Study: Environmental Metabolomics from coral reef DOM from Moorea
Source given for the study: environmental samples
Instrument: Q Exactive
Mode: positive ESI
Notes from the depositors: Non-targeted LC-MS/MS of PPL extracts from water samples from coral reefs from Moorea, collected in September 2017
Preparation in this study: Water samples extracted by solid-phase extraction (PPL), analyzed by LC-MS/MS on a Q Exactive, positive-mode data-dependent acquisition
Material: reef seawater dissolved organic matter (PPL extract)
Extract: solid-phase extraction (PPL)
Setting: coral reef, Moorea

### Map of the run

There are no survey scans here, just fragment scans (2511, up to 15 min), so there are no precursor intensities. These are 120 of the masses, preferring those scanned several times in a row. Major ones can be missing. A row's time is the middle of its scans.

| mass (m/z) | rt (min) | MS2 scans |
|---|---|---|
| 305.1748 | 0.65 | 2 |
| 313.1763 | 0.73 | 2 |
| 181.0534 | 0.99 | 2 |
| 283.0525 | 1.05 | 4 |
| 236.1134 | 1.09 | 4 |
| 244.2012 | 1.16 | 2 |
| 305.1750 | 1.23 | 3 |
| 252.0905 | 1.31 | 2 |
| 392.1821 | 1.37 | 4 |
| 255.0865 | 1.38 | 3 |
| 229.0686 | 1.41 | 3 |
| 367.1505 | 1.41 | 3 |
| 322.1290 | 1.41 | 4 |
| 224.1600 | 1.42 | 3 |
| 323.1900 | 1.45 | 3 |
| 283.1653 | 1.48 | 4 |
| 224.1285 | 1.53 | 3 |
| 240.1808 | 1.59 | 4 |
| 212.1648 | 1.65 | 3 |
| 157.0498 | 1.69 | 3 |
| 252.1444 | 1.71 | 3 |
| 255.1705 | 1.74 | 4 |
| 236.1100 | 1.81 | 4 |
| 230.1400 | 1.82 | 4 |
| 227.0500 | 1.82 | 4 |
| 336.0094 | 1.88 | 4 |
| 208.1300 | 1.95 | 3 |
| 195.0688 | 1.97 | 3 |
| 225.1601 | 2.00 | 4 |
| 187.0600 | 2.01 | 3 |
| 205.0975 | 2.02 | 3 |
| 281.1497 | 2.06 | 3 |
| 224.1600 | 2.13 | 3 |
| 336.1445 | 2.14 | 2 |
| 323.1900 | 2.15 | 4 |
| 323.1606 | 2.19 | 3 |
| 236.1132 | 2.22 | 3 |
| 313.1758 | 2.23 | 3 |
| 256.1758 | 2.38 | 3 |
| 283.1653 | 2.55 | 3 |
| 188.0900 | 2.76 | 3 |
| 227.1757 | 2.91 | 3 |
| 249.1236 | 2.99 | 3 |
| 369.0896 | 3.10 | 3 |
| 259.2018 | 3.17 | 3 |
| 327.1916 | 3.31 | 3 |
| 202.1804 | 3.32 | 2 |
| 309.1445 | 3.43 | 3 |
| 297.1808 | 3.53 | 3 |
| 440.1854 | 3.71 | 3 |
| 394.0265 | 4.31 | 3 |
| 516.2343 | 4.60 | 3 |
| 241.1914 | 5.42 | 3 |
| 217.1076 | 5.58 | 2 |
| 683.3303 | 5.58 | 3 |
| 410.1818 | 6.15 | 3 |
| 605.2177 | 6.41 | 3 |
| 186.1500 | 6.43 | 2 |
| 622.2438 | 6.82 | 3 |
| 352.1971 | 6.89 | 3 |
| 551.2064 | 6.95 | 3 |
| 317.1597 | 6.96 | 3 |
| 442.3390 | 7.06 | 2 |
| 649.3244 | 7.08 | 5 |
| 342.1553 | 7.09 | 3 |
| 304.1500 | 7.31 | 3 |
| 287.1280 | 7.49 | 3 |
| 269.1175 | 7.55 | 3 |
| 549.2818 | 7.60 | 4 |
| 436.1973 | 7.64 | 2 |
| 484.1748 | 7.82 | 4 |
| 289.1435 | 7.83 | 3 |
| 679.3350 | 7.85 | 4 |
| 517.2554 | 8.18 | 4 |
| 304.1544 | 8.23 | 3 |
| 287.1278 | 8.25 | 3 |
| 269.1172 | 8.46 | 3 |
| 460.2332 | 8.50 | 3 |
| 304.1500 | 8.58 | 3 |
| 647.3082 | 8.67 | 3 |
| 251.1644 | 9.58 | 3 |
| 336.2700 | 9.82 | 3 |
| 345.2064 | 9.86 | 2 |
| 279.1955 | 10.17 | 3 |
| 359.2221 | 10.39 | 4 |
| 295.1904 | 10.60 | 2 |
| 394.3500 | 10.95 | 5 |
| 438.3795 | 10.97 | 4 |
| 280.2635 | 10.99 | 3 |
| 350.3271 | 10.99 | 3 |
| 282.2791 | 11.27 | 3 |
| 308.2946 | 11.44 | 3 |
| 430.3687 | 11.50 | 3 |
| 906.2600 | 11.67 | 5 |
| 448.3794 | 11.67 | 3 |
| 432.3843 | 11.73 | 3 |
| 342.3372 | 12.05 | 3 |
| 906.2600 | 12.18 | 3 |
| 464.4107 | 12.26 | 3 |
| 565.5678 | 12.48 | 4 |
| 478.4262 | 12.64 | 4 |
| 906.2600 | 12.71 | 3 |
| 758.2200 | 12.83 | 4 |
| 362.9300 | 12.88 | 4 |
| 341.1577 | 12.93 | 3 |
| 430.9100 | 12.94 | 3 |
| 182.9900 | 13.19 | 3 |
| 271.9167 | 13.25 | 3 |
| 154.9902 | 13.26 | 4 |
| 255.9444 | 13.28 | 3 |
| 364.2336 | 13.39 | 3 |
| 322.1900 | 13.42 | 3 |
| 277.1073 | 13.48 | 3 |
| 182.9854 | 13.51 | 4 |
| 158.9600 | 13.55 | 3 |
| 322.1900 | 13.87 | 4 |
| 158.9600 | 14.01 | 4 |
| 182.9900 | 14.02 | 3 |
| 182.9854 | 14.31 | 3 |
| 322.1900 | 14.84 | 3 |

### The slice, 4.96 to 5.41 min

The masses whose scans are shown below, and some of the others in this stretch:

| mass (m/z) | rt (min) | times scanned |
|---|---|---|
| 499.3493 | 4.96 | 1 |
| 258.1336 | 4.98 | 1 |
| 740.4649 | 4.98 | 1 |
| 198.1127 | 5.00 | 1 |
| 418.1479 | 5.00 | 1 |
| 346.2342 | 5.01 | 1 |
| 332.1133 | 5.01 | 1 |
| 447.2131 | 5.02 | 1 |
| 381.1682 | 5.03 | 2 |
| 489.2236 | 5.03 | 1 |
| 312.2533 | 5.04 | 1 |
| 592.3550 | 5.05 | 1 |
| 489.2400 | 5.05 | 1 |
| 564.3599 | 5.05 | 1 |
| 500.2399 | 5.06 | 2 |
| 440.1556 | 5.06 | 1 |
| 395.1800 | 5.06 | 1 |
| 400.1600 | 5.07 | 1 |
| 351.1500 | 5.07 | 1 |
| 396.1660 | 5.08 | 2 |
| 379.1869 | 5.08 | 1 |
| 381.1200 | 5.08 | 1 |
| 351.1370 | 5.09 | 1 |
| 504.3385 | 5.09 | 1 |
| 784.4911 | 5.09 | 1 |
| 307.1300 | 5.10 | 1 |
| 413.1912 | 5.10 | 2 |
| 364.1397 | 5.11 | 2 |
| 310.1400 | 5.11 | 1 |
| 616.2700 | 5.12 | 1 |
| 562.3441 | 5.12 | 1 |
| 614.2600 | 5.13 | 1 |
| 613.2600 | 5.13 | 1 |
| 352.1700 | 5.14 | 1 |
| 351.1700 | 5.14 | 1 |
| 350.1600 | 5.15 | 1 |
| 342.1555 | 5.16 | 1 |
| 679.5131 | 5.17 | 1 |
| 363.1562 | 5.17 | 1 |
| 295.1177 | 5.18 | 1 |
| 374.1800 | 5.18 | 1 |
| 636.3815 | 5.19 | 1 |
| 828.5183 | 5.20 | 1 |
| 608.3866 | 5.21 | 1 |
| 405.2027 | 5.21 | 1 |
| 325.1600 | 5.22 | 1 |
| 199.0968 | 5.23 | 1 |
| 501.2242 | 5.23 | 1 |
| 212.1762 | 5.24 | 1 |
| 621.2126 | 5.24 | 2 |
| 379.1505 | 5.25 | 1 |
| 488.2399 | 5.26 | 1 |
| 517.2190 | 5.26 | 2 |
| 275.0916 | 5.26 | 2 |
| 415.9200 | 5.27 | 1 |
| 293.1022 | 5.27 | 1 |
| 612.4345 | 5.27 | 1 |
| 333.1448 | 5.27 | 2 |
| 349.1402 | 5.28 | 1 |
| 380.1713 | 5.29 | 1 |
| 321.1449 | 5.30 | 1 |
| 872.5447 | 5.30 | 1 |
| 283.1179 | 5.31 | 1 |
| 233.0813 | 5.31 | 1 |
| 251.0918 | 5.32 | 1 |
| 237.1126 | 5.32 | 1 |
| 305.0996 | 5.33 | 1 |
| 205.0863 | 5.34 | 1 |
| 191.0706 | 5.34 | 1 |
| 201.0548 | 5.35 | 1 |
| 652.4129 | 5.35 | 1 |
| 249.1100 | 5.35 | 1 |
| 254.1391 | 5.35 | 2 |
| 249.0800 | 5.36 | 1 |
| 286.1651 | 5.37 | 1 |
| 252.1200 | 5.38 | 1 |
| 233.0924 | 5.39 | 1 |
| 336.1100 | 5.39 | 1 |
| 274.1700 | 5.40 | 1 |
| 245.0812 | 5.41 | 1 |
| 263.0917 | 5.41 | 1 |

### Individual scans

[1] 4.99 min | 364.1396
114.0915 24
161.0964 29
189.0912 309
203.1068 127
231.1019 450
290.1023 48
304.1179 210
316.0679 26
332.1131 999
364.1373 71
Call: The ion is C18H22NO7+.
Peaks: 364.1373 = precursor; 332.1131 = C17H18NO6+ loss of CH4O; 304.1179 = C16H18NO5+ loss of C2H4O2; 290.1023 = C15H16NO5+ loss of C3H6O2; 231.1019 = C14H15O3+; 203.1068 = C13H15O2+; 189.0912 = C12H13O2+

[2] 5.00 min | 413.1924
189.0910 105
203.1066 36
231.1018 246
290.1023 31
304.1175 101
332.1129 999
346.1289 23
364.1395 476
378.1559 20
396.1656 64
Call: The ion is C19H29N2O8+.
Peaks: 396.1656 = C19H26NO8+ loss of NH3; 364.1395 = C18H22NO7+; 332.1129 = C17H18NO6+; 304.1175 = C16H18NO5+; 231.1018 = C14H15O3+; 189.0910 = C12H13O2+

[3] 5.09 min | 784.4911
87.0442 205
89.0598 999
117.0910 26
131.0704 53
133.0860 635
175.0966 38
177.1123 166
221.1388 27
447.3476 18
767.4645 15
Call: [M+NH4]+ of C34H70O18, probably HO-PEG17-OH, OCCOCCOCCOCCOCCOCCOCCOCCOCCOCCOCCOCCOCCOCCOCCOCCOCCO. Class: Organooxygen compounds.
Chance of each structure for C34H70O18 [M+NH4]+: HO-PEG17-OH, OCCOCCOCCOCCOCCOCCOCCOCCOCCOCCOCCOCCOCCOCCOCCOCCOCCO (87%); other (13%)
Peaks: 177.1123 = C8H17O4+ (*CCOCCOCCOCCO); 133.0860 = C6H13O3+ (*CCOCCOCCO); 131.0704 = C6H11O3+; 89.0598 = C4H9O2+ (*CCOCCO); 87.0442 = C4H7O2+

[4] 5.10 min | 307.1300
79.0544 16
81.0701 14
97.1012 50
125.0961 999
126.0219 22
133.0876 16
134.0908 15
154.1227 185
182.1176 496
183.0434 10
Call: Candidate ion formulas, none certain: C15H19N2O5+ 0.71. Top candidate: [M+H]+ of C15H18N2O5. If C15H19N2O5+: fragments: 182.1176 C10H16NO2+, 154.1227 C9H16NO+, 125.0961 C8H13O+, 97.1012 C7H13+.

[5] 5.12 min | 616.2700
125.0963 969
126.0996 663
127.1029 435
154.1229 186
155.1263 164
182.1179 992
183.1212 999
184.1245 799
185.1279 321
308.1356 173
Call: By mass alone: 154.1229 C9H16NO+, 125.0963 C8H13O+.

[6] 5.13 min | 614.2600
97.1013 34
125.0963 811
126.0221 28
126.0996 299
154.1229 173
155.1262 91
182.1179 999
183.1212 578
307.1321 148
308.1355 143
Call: By mass alone: 154.1229 C9H16NO+, 125.0963 C8H13O+.

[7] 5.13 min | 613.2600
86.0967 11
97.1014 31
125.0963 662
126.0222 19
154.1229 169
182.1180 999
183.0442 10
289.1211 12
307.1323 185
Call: Candidate ion formulas, none certain: C28H41N2O13+ 0.21. By mass alone: 154.1229 C9H16NO+, 125.0963 C8H13O+.

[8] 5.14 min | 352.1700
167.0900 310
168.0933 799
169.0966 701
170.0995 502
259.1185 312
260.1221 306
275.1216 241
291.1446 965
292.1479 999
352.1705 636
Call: Losses from the precursor: C2H4O2 to 292.1479.

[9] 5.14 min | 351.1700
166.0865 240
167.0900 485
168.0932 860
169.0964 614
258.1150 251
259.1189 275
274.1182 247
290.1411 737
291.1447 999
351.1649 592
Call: Not annotated.

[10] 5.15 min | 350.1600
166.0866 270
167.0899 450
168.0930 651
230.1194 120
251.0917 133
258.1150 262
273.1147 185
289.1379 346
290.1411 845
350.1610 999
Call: Tentative composition C18H24NO6+. Another ion of the same compound would help confirm this.

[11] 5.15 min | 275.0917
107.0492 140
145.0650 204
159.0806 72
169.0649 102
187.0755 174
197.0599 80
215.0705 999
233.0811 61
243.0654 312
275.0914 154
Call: Level 3: related to the [M]+ ion of Pelargonidin, Oc1ccc(-c2[o+]c3cc(O)cc(O)c3cc2O)cc1, with +H4 (+4.0313 Da). (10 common, 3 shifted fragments) Ion formula C15H15O5+. Treat the relationship as a lead only.
Peaks: 275.0914 = precursor; 243.0654 = C14H11O4+ loss of CH4O; 233.0811 = C13H13O4+ loss of C2H2O; 215.0705 = C13H11O3+ loss of C2H4O2; 197.0599 = C13H9O2+ loss of C2H6O3; 187.0755 = C12H11O2+ loss of C3H4O3; 169.0649 = C12H9O+; 145.0650 = C10H9O+

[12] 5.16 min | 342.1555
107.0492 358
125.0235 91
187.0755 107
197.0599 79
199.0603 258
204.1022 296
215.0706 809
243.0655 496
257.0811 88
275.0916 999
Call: The ion is C16H24NO7+.
Peaks: 275.0916 = C15H15O5+; 257.0811 = C15H13O4+; 243.0655 = C14H11O4+; 215.0706 = C13H11O3+; 204.1022 = C12H14NO2+; 199.0603 = C9H11O5+; 197.0599 = C13H9O2+; 187.0755 = C12H11O2+; 125.0235 = C6H5O3+; 107.0492 = C7H7O+

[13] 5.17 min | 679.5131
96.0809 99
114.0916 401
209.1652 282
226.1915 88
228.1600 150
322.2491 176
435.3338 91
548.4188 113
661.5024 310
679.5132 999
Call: Tentative composition C36H67N6O6+. This scan alone may not settle the call.
Peaks: 679.5132 = precursor; 661.5024 = C36H65N6O5+ loss of H2O; 548.4188 = C30H54N5O4+; 435.3338 = C24H43N4O3+; 322.2491 = C18H32N3O2+; 228.1600 = C12H22NO3+; 226.1915 = C12H24N3O+; 209.1652 = C12H21N2O+; 114.0916 = C6H12NO+; 96.0809 = C6H10N+

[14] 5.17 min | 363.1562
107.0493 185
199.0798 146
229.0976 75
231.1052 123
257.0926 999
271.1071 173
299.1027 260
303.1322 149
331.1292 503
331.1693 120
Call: Likely formula C18H22N2O6 ([M+H]+, ion C18H23N2O6+).
Peaks: 331.1292 = C17H19N2O5+ loss of CH4O; 299.1027 = C16H15N2O4+; 271.1071 = C15H15N2O3+ loss of C3H8O3; 257.0926 = C14H13N2O3+; 231.1052 = C17H13N+•; 229.0976 = C13H13N2O2+; 107.0493 = C7H7O+

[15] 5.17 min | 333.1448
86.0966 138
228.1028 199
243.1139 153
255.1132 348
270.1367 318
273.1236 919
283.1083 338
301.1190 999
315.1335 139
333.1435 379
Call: Likely formula C17H20N2O5 ([M+H]+, ion C17H21N2O5+).
Peaks: 333.1435 = precursor; 315.1335 = C17H19N2O4+ loss of H2O; 301.1190 = C16H17N2O4+ loss of CH4O; 283.1083 = C16H15N2O3+; 273.1236 = C15H17N2O3+ loss of C2H4O2; 270.1367 = C16H18N2O2+•; 255.1132 = C15H15N2O2+ loss of C2H6O3; 243.1139 = C14H15N2O2+ loss of C3H6O3; 228.1028 = C14H14NO2+; 86.0966 = C5H12N+

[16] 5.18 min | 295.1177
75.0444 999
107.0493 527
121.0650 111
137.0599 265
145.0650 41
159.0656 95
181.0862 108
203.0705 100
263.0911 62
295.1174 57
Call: Likely formula C15H18O6 ([M+H]+, ion C15H19O6+).
Peaks: 295.1174 = precursor; 263.0911 = C14H15O5+ loss of CH4O; 203.0705 = C12H11O3+ loss of C3H8O3; 181.0862 = C10H13O3+; 159.0656 = C7H11O4+; 145.0650 = C10H9O+; 137.0599 = C8H9O2+; 121.0650 = C8H9O+; 107.0493 = C7H7O+; 75.0444 = C3H7O2+

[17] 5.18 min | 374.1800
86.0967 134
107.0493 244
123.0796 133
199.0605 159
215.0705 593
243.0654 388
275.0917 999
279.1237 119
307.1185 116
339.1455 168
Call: Likely formula C17H24O8 ([M+NH4]+, ion C17H28NO8+).
Peaks: 339.1455 = C17H23O7+ loss of H2O + NH3; 307.1185 = C16H19O6+; 279.1237 = C15H19O5+; 275.0917 = C15H15O5+; 243.0654 = C14H11O4+; 199.0605 = C9H11O5+; 123.0796 = C8H11O+; 107.0493 = C7H7O+

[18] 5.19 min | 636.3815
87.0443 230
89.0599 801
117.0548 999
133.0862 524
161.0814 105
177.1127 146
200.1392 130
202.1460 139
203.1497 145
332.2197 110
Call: Tentatively O=C(O)CCOCCOCCOCCOCCOCCOCCOCCOCCOCCOCCOCCOCCO (C27H54O15, [M+NH4]+).
Chance of each structure for C27H54O15 [M+NH4]+: O=C(O)CCOCCOCCOCCOCCOCCOCCOCCOCCOCCOCCOCCOCCO (51%); COC(=O)COCCOCCOCCOCCOCCOCCOCCOCCOCCOCCOCCOCCO (7%); O=C(O)CCC(O)COCCOCCOCCOCCOCCOCCOCCOCCOCCOCCOCCO (3%); other (39%)
Peaks: 177.1127 = C8H17O4+; 161.0814 = C7H13O4+; 133.0862 = C6H13O3+; 117.0548 = C5H9O3+; 89.0599 = C4H9O2+; 87.0443 = C4H7O2+

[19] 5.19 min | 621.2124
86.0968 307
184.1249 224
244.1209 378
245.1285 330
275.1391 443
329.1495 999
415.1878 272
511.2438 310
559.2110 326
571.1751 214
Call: By mass alone: 86.0968 C5H12N+. Often a marker: 86.0968 (leucine or isoleucine immonium); isomers are possible.

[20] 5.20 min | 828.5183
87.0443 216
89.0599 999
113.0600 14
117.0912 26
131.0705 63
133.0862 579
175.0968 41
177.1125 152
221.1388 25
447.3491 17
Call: [M+NH4]+ of C36H74O19, probably OCCOCCOCCOCCOCCOCCOCCOCCOCCOCCOCCOCCOCCOCCOCCOCCOCCOCCO. Class: Organooxygen compounds.
Chance of each structure for C36H74O19 [M+NH4]+: OCCOCCOCCOCCOCCOCCOCCOCCOCCOCCOCCOCCOCCOCCOCCOCCOCCOCCO (70%); other (30%)
Peaks: 177.1125 = C8H17O4+ (*CCOCCOCCOCCO); 175.0968 = C8H15O4+; 133.0862 = C6H13O3+ (*CCOCCOCCO); 131.0705 = C6H11O3+; 89.0599 = C4H9O2+ (*CCOCCO); 87.0443 = C4H7O2+

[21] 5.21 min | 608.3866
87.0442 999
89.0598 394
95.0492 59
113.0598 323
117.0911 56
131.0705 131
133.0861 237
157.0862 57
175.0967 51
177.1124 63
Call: [M+NH4]+ of C26H54O14, probably HO-PEG13-OH, OCCOCCOCCOCCOCCOCCOCCOCCOCCOCCOCCOCCOCCO. Class: Organooxygen compounds.
Chance of each structure for C26H54O14 [M+NH4]+: HO-PEG13-OH, OCCOCCOCCOCCOCCOCCOCCOCCOCCOCCOCCOCCOCCO (79%); other (21%)
Peaks: 177.1124 = C8H17O4+ (*CCOCCOCCOCCO); 175.0967 = C8H15O4+; 157.0862 = C8H13O3+; 133.0861 = C6H13O3+ (*CCOCCOCCO); 131.0705 = C6H11O3+; 117.0911 = C6H13O2+; 113.0598 = C6H9O2+; 95.0492 = C6H7O+; 89.0598 = C4H9O2+ (*CCOCCO); 87.0442 = C4H7O2+

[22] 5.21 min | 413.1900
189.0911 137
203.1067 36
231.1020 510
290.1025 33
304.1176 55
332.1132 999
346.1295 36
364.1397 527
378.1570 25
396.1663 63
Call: Likely formula C19H25NO8 ([M+NH4]+, ion C19H29N2O8+).
Peaks: 396.1663 = C19H26NO8+ loss of NH3; 364.1397 = C18H22NO7+; 332.1132 = C17H18NO6+; 304.1176 = C16H18NO5+; 231.1020 = C14H15O3+; 189.0911 = C12H13O2+

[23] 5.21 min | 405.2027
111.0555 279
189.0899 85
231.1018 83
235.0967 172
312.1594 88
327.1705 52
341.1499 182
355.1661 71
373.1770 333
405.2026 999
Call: Likely formula C21H28N2O6 ([M+H]+, ion C21H29N2O6+).
Peaks: 405.2026 = precursor; 373.1770 = C20H25N2O5+ loss of CH4O; 355.1661 = C20H23N2O4+; 341.1499 = C19H21N2O4+; 327.1705 = C19H23N2O3+ loss of C2H6O3; 312.1594 = C19H22NO3+ loss of C2H7NO3; 235.0967 = C13H15O4+; 231.1018 = C14H15O3+; 111.0555 = C5H7N2O+

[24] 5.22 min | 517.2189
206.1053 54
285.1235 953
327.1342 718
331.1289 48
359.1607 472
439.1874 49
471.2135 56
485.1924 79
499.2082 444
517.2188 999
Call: Candidate ion formulas, none certain: C26H33N2O9+ 0.82; C27H37N2O4S2+ 0.09. Top candidate: [M+H]+ of C26H32N2O9. If C26H33N2O9+: fragment formulas: 499.2082 C26H31N2O8+, 485.1924 C25H29N2O8+, 471.2135 C25H31N2O7+, 439.1874 C24H27N2O6+, 359.1607 C19H23N2O5+, 331.1289 C17H19N2O5+, 327.1342 C18H19N2O4+, 285.1235 C16H17N2O3+. Losses from the precursor: H2O to 499.2082.

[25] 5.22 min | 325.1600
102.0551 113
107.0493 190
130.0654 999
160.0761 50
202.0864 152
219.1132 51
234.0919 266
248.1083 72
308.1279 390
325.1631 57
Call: By mass alone: 130.0654 C9H8N+, 107.0493 C7H7O+, 102.0551 C4H8NO2+. Often a marker: 130.0654 (indole methylene); isomers are possible.

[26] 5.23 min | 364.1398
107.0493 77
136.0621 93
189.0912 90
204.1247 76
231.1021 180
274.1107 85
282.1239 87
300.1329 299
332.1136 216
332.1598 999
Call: Reads as metal adduct ion.

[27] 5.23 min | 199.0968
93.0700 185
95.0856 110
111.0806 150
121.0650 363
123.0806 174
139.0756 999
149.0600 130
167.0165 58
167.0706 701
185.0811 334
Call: Likely formula C10H14O4 ([M+H]+, ion C10H15O4+).
Peaks: 185.0811 = C9H13O4+ loss of CH2; 167.0706 = C9H11O3+ loss of CH4O; 149.0600 = C9H9O2+; 139.0756 = C8H11O2+ loss of C2H4O2; 123.0806 = C8H11O+ loss of C2H4O3; 121.0650 = C8H9O+ loss of C2H6O3; 111.0806 = C7H11O+ loss of C3H4O3; 95.0856 = C7H11+; 93.0700 = C7H9+

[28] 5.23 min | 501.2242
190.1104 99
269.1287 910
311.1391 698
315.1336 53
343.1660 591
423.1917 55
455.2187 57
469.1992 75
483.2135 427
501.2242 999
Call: Likely formula C26H32N2O8 ([M+H]+, ion C26H33N2O8+).
Peaks: 501.2242 = precursor; 483.2135 = C26H31N2O7+ loss of H2O; 469.1992 = C25H29N2O7+ loss of CH4O; 455.2187 = C25H31N2O6+ loss of CH2O2; 423.1917 = C24H27N2O5+ loss of C2H6O3; 343.1660 = C19H23N2O4+; 315.1336 = C17H19N2O4+; 311.1391 = C18H19N2O3+; 269.1287 = C16H17N2O2+; 190.1104 = C11H14N2O+•

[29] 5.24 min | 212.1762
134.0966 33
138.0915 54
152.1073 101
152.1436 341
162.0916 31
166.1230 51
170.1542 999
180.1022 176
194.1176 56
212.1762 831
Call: Tentative composition C11H22N3O+.
Peaks: 212.1762 = precursor; 170.1542 = C10H20NO+ loss of CH2N2; 166.1230 = C10H16NO+ loss of CH6N2; 152.1436 = C10H18N+ loss of CH4N2O; 152.1073 = C9H14NO+ loss of C2H8N2; 138.0915 = C8H12NO+ loss of C3H10N2

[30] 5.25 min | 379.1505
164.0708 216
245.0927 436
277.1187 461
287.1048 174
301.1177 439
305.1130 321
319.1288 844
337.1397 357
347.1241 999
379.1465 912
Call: Candidate ion formulas, none certain: C18H23N2O7+ 0.69. Top candidate: [M+H]+ of C18H22N2O7. If C18H23N2O7+: fragment formulas: 347.1241 C17H19N2O6+, 337.1397 C16H21N2O6+, 319.1288 C16H19N2O5+, 305.1130 C15H17N2O5+, 301.1177 C16H17N2O4+, 277.1187 C14H17N2O4+, 245.0927 C13H13N2O3+, 164.0708 C9H10NO2+. Losses from the precursor: CH4O to 347.1241, C2H2O to 337.1397, C2H4O2 to 319.1288.

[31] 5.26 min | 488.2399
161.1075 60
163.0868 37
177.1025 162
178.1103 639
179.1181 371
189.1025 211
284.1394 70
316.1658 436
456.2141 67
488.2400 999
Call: Candidate ion formulas, none certain: C25H34N3O7+ 0.72. Top candidate: [M+H]+ of C25H33N3O7. If C25H34N3O7+: assigned product ions: 456.2141 C24H30N3O6+, 316.1658 C17H22N3O3+, 284.1394 C16H18N3O2+, 189.1025 C11H13N2O+, 179.1181 C10H15N2O+, 177.1025 C10H13N2O+, 163.0868 C9H11N2O+, 161.1075 C10H13N2+. Losses from the precursor: CH4O to 456.2141.

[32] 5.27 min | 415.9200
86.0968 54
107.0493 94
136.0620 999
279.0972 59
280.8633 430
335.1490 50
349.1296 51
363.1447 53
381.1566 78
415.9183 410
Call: By mass alone: 136.0620 C5H6N5+, 107.0493 C7H7O+, 86.0968 C5H12N+. Often a marker: 136.0620 (protonated adenine); isomers are possible.

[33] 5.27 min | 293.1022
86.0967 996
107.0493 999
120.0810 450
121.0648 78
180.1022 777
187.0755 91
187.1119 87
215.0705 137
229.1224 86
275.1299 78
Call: By mass alone: 121.0648 C8H9O+, 120.0810 C8H10N+, 107.0493 C7H7O+, 86.0967 C5H12N+. Often a marker: 120.0810 (phenylalanine immonium), 86.0967 (leucine or isoleucine immonium); isomers are possible.

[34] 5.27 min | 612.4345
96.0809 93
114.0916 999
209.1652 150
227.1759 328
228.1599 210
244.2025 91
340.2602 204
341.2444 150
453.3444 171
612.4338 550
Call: Likely formula C31H57N5O7 ([M+H]+, ion C31H58N5O7+).
Chance of each structure for C31H57N5O7 [M+H]+: COC(=O)CCCCC(=O)NCCCCCC(=O)NCCCCCC(=O)NCCCCCC(=O)NCCCCCC(N)=O (in silico) (10%); other (90%)
Peaks: 612.4338 = precursor; 453.3444 = C24H45N4O4+; 341.2444 = C18H33N2O4+; 340.2602 = C18H34N3O3+; 244.2025 = C12H26N3O2+; 228.1599 = C12H22NO3+; 227.1759 = C12H23N2O2+; 209.1652 = C12H21N2O+; 114.0916 = C6H12NO+; 96.0809 = C6H10N+

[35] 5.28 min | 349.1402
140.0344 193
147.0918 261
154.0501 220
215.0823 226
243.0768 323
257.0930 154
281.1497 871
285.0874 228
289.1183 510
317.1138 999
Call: Likely formula C17H20N2O6 ([M+H]+, ion C17H21N2O6+).
Peaks: 317.1138 = C16H17N2O5+ loss of CH4O; 289.1183 = C15H17N2O4+ loss of C2H4O2; 285.0874 = C15H13N2O4+; 257.0930 = C14H13N2O3+ loss of C3H8O3; 243.0768 = C13H11N2O3+; 215.0823 = C12H11N2O2+; 154.0501 = C7H8NO3+; 147.0918 = C9H11N2+; 140.0344 = C6H6NO3+

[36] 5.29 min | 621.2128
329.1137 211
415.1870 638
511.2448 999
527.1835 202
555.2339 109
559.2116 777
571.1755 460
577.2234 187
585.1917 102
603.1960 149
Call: Losses from the precursor: 2 H2O to 585.1917, CO2 to 577.2234.

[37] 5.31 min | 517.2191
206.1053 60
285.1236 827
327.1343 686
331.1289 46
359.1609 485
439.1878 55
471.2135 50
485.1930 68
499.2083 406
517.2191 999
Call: Candidate ion formulas, none certain: C26H33N2O9+ 0.72; C27H37N2O4S2+ 0.24. Top candidate: [M+H]+ of C26H32N2O9. If C26H33N2O9+: fragments: 499.2083 C26H31N2O8+, 485.1930 C25H29N2O8+, 471.2135 C25H31N2O7+, 439.1878 C24H27N2O6+, 359.1609 C19H23N2O5+, 331.1289 C17H19N2O5+, 327.1343 C18H19N2O4+, 285.1236 C16H17N2O3+. Losses from the precursor: H2O to 499.2083.

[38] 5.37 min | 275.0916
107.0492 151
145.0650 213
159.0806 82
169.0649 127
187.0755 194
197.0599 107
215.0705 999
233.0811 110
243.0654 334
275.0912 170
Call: Likely formula C15H14O5 ([M+H]+, ion C15H15O5+).
Peaks: 275.0912 = precursor; 243.0654 = C14H11O4+ loss of CH4O; 233.0811 = C13H13O4+ loss of C2H2O; 215.0705 = C13H11O3+ loss of C2H4O2; 197.0599 = C13H9O2+ loss of C2H6O3; 187.0755 = C12H11O2+ loss of C3H4O3; 169.0649 = C12H9O+; 159.0806 = C11H11O+; 145.0650 = C10H9O+; 107.0492 = C7H7O+

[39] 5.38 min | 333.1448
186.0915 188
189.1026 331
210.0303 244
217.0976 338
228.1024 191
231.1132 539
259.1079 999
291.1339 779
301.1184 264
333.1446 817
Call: Tentative composition C17H21N2O5+.
Peaks: 333.1446 = precursor; 301.1184 = C16H17N2O4+ loss of CH4O; 291.1339 = C15H19N2O4+ loss of C2H2O; 259.1079 = C14H15N2O3+ loss of C3H6O2; 231.1132 = C13H15N2O2+; 228.1024 = C14H14NO2+; 217.0976 = C12H13N2O2+; 189.1026 = C11H13N2O+; 186.0915 = C12H12NO+

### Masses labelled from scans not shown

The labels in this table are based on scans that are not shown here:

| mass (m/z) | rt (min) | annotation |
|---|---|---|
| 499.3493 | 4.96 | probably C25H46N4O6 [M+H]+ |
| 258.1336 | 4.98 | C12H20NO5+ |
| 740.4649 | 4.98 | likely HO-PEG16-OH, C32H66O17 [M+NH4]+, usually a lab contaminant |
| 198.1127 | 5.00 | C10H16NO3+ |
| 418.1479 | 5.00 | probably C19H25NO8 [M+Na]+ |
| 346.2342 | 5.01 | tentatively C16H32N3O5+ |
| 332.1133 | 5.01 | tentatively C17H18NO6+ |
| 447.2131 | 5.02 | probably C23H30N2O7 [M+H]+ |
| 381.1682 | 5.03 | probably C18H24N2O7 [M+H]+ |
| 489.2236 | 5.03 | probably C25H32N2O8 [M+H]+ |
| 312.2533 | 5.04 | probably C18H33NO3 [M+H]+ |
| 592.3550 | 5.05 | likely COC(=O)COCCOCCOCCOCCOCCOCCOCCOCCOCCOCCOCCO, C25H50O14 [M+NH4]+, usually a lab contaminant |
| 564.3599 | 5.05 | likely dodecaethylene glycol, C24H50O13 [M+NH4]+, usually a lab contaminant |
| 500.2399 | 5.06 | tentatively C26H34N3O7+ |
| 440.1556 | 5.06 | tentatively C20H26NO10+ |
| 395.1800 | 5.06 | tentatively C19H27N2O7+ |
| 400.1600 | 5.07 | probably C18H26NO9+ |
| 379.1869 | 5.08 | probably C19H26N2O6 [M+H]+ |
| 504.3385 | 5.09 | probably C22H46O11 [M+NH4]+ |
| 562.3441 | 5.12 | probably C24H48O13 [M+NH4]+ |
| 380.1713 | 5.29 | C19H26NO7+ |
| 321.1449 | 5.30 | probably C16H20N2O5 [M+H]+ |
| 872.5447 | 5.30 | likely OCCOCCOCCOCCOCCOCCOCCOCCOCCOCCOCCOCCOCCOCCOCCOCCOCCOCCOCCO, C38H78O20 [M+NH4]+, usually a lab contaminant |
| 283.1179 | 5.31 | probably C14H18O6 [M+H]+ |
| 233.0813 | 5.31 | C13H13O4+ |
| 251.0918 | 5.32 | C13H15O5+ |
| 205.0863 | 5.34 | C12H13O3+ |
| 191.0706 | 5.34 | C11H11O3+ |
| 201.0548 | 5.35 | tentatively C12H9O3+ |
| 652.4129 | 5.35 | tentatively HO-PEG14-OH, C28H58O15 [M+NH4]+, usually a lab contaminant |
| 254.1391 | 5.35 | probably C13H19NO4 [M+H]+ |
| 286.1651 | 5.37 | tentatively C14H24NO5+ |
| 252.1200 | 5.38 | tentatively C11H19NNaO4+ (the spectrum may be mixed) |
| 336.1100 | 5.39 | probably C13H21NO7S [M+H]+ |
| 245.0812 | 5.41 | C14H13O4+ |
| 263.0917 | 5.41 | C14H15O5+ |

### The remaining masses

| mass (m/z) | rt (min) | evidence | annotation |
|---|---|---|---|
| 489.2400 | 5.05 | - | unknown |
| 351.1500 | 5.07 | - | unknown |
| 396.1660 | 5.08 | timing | probably [M+H]+ of the molecule that gives 413.1912 (C19H25NO8) |
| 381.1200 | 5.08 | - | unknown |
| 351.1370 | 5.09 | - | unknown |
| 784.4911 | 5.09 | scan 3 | likely HO-PEG17-OH, C34H70O18 [M+NH4]+, usually a lab contaminant |
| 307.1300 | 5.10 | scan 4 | unknown |
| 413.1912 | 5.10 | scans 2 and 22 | probably C19H25NO8 [M+NH4]+ |
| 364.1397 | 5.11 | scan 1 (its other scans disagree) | C18H22NO7+ |
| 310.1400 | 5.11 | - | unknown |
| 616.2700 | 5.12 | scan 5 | unknown |
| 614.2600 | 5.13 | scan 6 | unknown |
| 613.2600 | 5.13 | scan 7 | unknown |
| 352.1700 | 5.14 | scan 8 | unknown |
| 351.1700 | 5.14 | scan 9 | unknown |
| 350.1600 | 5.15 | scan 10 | tentatively C18H24NO6+ |
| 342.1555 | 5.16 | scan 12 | C16H24NO7+ |
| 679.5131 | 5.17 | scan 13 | tentatively C36H67N6O6+ |
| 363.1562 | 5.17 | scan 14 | probably C18H22N2O6 [M+H]+ |
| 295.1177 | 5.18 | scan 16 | probably C15H18O6 [M+H]+ |
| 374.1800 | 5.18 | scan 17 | probably C17H24O8 [M+NH4]+ |
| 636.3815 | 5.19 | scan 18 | tentatively O=C(O)CCOCCOCCOCCOCCOCCOCCOCCOCCOCCOCCOCCOCCO, C27H54O15 [M+NH4]+, usually a lab contaminant |
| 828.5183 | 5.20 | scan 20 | likely OCCOCCOCCOCCOCCOCCOCCOCCOCCOCCOCCOCCOCCOCCOCCOCCOCCOCCO, C36H74O19 [M+NH4]+, usually a lab contaminant |
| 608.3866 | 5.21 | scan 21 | likely HO-PEG13-OH, C26H54O14 [M+NH4]+, usually a lab contaminant |
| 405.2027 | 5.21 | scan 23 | probably C21H28N2O6 [M+H]+ |
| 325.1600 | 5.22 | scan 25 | unknown |
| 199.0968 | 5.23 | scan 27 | probably C10H14O4 [M+H]+ |
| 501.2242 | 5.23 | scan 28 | probably C26H32N2O8 [M+H]+ |
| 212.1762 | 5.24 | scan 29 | tentatively C11H22N3O+ |
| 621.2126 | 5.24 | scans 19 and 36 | unknown |
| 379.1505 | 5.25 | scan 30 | unknown |
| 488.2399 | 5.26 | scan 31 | unknown |
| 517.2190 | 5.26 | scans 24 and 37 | unknown |
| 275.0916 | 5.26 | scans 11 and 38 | probably C15H14O5 [M+H]+ |
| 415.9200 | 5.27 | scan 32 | unknown |
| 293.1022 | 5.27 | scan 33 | unknown |
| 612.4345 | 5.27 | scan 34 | probably C31H57N5O7 [M+H]+ |
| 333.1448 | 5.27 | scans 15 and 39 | probably C17H20N2O5 [M+H]+ |
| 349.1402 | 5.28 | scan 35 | probably C17H20N2O6 [M+H]+ |
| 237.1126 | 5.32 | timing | probably [M+H-NH3]+ of the molecule that gives 254.1391 (C13H19NO4) |
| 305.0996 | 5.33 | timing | probably [M+Na]+ of the molecule that gives 283.1179 (C14H18O6) |
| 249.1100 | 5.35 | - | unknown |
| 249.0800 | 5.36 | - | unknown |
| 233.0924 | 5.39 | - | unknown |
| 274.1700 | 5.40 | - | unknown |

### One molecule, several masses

- At 5.10 min, 2 masses probably come from one molecule, C19H25NO8: 413.1912 [M+NH4]+ and 396.1660 [M+H]+.
- At 5.31 min, 2 masses probably come from one molecule, C14H18O6: 283.1179 [M+H]+ and 305.0996 [M+Na]+.
- At 5.35 min, 2 masses probably come from one molecule, C13H19NO4: 254.1391 [M+H]+ and 237.1126 [M+H-NH3]+.